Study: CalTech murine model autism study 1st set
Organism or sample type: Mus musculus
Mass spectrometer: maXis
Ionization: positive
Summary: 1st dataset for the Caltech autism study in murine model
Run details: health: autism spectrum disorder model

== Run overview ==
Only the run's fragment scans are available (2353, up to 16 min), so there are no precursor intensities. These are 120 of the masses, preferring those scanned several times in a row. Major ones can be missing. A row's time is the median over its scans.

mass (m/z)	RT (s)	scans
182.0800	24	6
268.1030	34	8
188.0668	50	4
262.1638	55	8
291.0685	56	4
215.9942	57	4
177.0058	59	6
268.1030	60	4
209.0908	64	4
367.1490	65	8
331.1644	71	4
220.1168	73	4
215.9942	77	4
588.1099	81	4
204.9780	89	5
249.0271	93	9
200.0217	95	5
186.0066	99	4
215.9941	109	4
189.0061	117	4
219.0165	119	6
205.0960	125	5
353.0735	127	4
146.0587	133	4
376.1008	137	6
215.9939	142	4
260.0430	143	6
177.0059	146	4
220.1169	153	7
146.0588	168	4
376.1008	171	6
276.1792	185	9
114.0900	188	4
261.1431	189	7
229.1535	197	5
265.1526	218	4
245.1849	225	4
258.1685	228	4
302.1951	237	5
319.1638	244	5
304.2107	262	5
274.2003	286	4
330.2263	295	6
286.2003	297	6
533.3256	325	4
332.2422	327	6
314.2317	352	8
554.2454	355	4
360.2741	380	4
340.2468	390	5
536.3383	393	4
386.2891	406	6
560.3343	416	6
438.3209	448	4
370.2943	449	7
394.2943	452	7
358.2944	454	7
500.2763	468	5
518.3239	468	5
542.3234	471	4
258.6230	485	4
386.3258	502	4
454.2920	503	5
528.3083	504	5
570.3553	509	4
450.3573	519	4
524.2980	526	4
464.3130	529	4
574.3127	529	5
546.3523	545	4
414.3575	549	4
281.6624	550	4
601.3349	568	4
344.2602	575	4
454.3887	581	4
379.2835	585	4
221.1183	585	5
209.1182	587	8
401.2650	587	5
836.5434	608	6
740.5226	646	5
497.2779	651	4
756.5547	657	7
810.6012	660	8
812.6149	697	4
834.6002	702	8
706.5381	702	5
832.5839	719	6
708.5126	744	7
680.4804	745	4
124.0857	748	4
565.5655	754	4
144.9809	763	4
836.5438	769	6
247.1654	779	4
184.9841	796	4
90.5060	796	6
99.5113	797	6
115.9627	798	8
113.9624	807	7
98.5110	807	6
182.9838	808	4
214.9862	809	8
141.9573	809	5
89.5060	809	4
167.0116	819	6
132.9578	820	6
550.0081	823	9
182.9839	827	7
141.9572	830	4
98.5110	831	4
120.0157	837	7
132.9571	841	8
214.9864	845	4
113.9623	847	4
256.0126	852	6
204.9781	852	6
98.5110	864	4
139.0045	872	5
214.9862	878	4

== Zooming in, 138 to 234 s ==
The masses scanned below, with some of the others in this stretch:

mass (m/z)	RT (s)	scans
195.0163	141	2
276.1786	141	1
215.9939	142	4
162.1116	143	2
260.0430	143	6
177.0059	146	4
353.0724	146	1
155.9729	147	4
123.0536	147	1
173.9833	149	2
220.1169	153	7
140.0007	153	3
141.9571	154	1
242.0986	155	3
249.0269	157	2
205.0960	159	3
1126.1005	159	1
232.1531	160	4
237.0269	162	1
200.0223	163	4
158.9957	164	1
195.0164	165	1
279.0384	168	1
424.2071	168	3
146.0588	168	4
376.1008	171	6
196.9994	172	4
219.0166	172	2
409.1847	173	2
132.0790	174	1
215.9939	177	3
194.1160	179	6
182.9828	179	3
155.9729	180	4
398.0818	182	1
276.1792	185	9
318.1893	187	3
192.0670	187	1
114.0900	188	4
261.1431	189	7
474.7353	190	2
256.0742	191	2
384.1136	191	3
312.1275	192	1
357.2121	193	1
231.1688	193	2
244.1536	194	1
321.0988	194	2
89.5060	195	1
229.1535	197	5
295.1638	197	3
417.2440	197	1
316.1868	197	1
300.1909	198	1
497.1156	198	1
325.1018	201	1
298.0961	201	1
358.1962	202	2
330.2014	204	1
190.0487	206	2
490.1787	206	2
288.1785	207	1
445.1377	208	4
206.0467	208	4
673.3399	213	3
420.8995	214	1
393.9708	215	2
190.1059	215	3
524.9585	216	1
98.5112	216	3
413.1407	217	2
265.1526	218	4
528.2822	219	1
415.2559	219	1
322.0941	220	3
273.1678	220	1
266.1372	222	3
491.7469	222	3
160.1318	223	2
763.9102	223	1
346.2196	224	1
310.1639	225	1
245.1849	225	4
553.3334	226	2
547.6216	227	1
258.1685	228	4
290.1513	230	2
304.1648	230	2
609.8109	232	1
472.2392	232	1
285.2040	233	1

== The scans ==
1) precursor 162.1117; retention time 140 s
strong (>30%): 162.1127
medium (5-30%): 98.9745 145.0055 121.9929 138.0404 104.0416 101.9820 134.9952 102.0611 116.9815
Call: Likely inorganic or metal-containing ion. A better scan would help confirm this. Estimated probability 0.78.

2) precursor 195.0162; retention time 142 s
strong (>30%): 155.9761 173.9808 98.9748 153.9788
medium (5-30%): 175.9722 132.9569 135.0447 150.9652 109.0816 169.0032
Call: Likely inorganic or metal-containing ion. A better scan would help confirm this. Estimated probability 0.78.

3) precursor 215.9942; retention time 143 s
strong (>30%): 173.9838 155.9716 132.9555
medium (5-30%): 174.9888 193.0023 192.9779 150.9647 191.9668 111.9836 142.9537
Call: Likely inorganic or metal-containing ion. Estimated probability 0.80.

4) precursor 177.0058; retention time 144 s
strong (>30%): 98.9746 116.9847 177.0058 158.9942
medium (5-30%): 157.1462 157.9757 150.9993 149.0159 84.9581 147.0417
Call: Likely inorganic or metal-containing ion. Estimated probability 0.80.

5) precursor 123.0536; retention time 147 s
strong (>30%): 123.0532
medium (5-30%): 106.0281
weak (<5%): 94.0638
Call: Likely inorganic or metal-containing ion. A better scan would help confirm this. Estimated probability 0.58.

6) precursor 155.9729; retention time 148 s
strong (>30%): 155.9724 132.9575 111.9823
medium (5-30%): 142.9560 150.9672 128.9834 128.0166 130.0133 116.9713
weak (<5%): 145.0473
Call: Likely inorganic or metal-containing ion. Estimated probability 0.80.

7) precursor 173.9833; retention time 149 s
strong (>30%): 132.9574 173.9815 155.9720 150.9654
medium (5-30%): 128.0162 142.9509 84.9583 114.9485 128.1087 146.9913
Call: Likely inorganic or metal-containing ion. A better scan would help confirm this. Estimated probability 0.72.

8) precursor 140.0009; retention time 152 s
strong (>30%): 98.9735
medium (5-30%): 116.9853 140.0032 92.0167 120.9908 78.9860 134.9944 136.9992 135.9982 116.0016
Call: Likely inorganic or metal-containing ion. Estimated probability 0.80.

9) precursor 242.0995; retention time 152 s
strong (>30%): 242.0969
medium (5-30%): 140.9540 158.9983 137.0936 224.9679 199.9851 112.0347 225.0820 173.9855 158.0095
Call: The ion is C9H17NNaO5+. This ion alone may not settle the call.

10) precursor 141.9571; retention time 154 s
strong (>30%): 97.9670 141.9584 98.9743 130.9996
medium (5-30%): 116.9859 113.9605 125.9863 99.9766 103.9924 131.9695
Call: Likely inorganic or metal-containing ion. Estimated probability 0.65.

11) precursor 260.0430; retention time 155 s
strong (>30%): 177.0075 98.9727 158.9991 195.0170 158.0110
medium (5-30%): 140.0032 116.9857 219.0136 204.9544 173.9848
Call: Reads as calcium adduct ion (CaC8H14NO6+). Estimated probability 0.95.

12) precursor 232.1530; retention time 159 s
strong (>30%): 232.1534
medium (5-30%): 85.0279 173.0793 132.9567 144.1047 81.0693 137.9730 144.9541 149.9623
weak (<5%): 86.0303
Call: Tentative composition C11H22NO4+.

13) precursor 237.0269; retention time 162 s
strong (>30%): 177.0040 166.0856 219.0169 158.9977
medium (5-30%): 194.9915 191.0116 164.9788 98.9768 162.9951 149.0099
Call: Likely metal adduct ion. A better scan would help confirm this. Estimated probability 0.80.

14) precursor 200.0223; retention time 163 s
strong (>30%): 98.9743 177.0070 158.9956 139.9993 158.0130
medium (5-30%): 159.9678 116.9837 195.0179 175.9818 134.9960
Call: Reads as calcium adduct ion (CaC6H10NO4+). Estimated probability 0.96.

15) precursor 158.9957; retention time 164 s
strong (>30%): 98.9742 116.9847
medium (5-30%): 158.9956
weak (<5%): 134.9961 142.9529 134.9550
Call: Likely inorganic or metal-containing ion. Estimated probability 0.80.

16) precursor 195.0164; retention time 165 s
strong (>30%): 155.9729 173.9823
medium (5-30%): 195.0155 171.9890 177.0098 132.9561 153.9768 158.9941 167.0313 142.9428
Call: Likely inorganic or metal-containing ion. Estimated probability 0.80.

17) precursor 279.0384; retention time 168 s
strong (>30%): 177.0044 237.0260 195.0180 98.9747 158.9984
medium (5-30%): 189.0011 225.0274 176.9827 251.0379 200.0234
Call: Precursor loses C2H2O to 237.0260, C6H12O6 to 98.9747. No confident formula. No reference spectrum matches.

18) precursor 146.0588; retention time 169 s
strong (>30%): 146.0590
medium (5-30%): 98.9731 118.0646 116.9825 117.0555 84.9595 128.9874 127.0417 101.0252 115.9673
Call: The ion is C9H8NO+. A better scan would help confirm this.

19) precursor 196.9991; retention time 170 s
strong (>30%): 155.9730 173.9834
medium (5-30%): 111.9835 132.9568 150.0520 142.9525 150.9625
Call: Likely inorganic or metal-containing ion. Estimated probability 0.80.

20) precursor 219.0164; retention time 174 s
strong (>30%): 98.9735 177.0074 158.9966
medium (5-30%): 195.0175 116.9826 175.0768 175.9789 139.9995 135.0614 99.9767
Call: Likely metal adduct ion. Estimated probability 0.79.

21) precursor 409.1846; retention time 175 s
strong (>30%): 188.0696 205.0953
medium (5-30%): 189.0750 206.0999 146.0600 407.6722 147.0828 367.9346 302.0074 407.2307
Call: Tentative composition C22H25N4O4+. Estimated probability 0.53.
Peaks:
  205.0953: C11H13N2O2+
  188.0696: C11H10NO2+
  146.0600: C9H8NO+

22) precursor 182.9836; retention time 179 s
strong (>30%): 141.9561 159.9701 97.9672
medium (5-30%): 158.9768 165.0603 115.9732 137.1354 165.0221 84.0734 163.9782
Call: Likely inorganic or metal-containing ion. Estimated probability 0.65.

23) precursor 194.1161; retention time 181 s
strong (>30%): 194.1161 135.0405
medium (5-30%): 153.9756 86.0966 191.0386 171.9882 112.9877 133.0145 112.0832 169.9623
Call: Tentative composition C11H16NO2+. A better scan would help confirm this.

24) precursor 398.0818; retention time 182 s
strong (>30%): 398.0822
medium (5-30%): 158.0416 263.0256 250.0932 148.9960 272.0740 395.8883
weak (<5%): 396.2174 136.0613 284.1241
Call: Likely formula C12H18N5O7P ([M+Na]+, ion C12H18N5NaO7P+). Estimated probability 0.82.
Peaks:
  398.0822: C12H18N5NaO7P+ precursor
  250.0932: C8H17N3O4P+
  158.0416: C4H9NNaO4+
  148.9960: C2H7NaO4P+
  136.0613: C5H6N5+

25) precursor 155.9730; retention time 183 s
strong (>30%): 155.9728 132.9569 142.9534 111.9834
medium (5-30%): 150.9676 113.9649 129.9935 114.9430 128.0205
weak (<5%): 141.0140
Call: Likely inorganic or metal-containing ion. Estimated probability 0.80.

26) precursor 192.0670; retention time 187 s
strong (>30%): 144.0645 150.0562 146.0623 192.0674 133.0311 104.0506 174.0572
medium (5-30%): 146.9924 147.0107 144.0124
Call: Precursor loses C2H2O to 150.0562, CH2O2 to 146.0623. Low-mass fragments fit 144.0645 C6H10NO3+. No confident formula. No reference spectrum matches.

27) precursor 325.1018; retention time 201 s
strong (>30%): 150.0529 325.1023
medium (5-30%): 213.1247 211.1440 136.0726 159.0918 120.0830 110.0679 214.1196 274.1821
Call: The ion is C14H17N2O7+. A better scan would help confirm this. Estimated probability 0.97.
Peaks:
  325.1023: C14H17N2O7+ precursor
  150.0529: C8H8NO2+

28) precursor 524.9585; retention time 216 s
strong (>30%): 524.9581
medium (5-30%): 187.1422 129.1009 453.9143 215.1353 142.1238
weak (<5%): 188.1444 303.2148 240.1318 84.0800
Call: Low-mass fragments fit 84.0800 C5H10N+. No confident formula. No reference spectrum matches.

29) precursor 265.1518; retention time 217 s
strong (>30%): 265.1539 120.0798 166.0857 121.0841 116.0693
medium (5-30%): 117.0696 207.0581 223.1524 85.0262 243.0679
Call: Low-mass fragments fit 120.0798 C8H10N+, 116.0693 C5H10NO2+. Possible markers: 120.0798 (phenylalanine immonium). No confident formula. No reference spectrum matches.

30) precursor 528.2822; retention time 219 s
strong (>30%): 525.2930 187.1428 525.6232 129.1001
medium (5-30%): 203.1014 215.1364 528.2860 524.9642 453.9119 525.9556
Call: No confident formula. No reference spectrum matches.

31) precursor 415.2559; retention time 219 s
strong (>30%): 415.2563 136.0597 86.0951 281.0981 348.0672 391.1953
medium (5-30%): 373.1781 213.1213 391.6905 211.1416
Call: Low-mass fragments fit 86.0951 C5H12N+. Possible markers: 86.0951 (leucine or isoleucine immonium). No confident formula. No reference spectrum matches.

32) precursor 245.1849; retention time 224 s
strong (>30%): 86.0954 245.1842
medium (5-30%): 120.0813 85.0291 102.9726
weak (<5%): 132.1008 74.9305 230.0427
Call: Likely formula C12H24N2O3 ([M+H]+, ion C12H25N2O3+). Estimated probability 0.91. Class: Carboxylic acids and derivatives.
Chance of each structure for C12H24N2O3 [M+H]+:
  0.26 Leucylleucine, CC(C)CC(N)C(=O)NC(CC(C)C)C(=O)O
  0.09 H-Leu-Ile-OH, CCC(C)C(NC(=O)C(N)CC(C)C)C(=O)O
  0.07 2-[[(2S)-2-amino-4-methylpentanoyl]amino]hexanoic acid, CCCCC(NC(=O)C(N)CC(C)C)C(=O)O
  0.04 H-Ile-Leu-OH, CCC(C)C(N)C(=O)NC(CC(C)C)C(=O)O
  0.54 other
Peaks:
  245.1842: C12H25N2O3+ precursor
  132.1008: C6H14NO2+
  86.0954: C5H12N+

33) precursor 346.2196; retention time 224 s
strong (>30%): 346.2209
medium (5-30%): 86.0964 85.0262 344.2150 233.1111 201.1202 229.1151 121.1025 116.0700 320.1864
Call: Low-mass fragments fit 116.0700 C5H10NO2+, 86.0964 C5H12N+. Possible markers: 86.0964 (leucine or isoleucine immonium). No confident formula. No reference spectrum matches.

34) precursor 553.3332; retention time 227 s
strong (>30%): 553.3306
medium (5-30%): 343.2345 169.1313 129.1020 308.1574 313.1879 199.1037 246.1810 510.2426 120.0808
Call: Low-mass fragments fit 129.1020 C6H13N2O+. No confident formula. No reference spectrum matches.

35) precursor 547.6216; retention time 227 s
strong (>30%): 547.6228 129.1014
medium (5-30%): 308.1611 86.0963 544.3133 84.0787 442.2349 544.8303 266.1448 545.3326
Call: Low-mass fragments fit 129.1014 C6H13N2O+, 86.0963 C5H12N+. Possible markers: 86.0963 (leucine or isoleucine immonium). No confident formula. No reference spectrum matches.

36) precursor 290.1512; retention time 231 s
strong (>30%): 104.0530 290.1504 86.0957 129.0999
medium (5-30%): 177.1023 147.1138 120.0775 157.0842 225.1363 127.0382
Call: Low-mass fragments fit 127.0382 C6H7O3+, 86.0957 C5H12N+. Possible markers: 86.0957 (leucine or isoleucine immonium). No confident formula. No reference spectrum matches.

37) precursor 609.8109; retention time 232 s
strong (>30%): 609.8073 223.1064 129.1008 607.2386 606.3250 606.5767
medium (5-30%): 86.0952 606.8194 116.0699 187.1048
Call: Low-mass fragments fit 116.0699 C5H10NO2+, 86.0952 C5H12N+. Possible markers: 86.0952 (leucine or isoleucine immonium). No confident formula. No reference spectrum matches.

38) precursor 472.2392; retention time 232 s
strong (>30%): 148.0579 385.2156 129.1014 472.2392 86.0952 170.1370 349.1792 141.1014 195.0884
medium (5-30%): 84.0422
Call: Low-mass fragments fit 141.1014 C7H13N2O+, 129.1014 C6H13N2O+, 86.0952 C5H12N+. Possible markers: 86.0952 (leucine or isoleucine immonium). No confident formula. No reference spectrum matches.

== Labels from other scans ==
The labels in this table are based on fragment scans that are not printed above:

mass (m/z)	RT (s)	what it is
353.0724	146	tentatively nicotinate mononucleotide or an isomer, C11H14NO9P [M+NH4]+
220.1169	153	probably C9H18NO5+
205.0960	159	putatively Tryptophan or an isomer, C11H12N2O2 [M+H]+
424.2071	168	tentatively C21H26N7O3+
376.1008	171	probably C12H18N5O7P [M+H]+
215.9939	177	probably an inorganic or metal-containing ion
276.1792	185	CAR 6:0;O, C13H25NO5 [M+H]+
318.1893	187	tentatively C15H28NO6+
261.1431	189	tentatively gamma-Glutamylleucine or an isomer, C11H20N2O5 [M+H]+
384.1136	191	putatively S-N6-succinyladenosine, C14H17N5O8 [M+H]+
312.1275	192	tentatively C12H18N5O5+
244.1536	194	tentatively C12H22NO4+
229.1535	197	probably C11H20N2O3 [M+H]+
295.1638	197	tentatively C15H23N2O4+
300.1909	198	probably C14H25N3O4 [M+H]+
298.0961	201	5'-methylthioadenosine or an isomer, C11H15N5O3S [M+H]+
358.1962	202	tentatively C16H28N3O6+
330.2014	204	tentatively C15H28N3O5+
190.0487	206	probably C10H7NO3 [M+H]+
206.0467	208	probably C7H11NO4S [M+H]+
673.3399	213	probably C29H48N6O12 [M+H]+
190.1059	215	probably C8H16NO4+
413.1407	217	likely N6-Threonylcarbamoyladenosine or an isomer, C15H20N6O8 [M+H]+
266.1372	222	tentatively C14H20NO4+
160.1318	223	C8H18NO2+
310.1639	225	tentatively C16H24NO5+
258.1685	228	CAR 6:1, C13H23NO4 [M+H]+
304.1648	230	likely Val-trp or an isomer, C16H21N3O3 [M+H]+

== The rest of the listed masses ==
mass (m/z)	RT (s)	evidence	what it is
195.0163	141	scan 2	probably an inorganic or metal-containing ion
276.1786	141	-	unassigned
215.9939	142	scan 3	probably an inorganic or metal-containing ion
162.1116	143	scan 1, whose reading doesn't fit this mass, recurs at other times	unassigned (perhaps background, or a peak's tail)
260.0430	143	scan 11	probably a calcium adduct ion
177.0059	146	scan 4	probably an inorganic or metal-containing ion
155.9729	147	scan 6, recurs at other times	probably an inorganic or metal-containing ion (perhaps background, or a peak's tail)
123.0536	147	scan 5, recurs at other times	probably an inorganic or metal-containing ion (perhaps background, or a peak's tail)
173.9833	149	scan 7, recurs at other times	probably an inorganic or metal-containing ion (perhaps background, or a peak's tail)
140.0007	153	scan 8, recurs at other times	probably an inorganic or metal-containing ion (perhaps background, or a peak's tail)
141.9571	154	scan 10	probably an inorganic or metal-containing ion
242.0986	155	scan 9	probably C9H17NNaO5+
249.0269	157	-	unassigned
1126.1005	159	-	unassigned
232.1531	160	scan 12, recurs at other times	tentatively C11H22NO4+ (perhaps background, or a peak's tail)
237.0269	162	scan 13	probably a metal adduct ion
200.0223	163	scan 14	probably a calcium adduct ion
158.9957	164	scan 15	probably an inorganic or metal-containing ion
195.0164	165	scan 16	probably an inorganic or metal-containing ion
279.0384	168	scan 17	unassigned
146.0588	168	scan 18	probably C9H8NO+
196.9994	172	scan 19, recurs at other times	probably an inorganic or metal-containing ion (perhaps background, or a peak's tail)
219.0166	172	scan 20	probably a metal adduct ion
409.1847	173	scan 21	tentatively C22H25N4O4+
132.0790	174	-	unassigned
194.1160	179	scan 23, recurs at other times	tentatively C11H16NO2+ (perhaps background, or a peak's tail)
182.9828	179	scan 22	probably an inorganic or metal-containing ion
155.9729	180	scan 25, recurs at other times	probably an inorganic or metal-containing ion (perhaps background, or a peak's tail)
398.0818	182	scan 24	probably C12H18N5O7P [M+Na]+
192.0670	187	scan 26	unassigned
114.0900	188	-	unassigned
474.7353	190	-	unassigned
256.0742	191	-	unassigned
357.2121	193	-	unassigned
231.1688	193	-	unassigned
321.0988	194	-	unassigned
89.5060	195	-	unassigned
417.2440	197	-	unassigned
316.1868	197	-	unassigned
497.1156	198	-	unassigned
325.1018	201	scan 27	probably C14H17N2O7+
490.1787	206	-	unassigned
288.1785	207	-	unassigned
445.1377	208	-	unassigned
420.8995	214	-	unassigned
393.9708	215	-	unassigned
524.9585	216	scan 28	unassigned
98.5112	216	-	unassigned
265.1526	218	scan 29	unassigned
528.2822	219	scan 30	unassigned
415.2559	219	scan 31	unassigned
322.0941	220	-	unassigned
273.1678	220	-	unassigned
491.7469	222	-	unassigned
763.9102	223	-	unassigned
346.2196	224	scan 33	unassigned
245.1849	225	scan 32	probably C12H24N2O3 [M+H]+
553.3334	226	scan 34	unassigned
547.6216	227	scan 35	unassigned
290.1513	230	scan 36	unassigned
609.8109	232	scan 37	unassigned
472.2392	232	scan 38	unassigned
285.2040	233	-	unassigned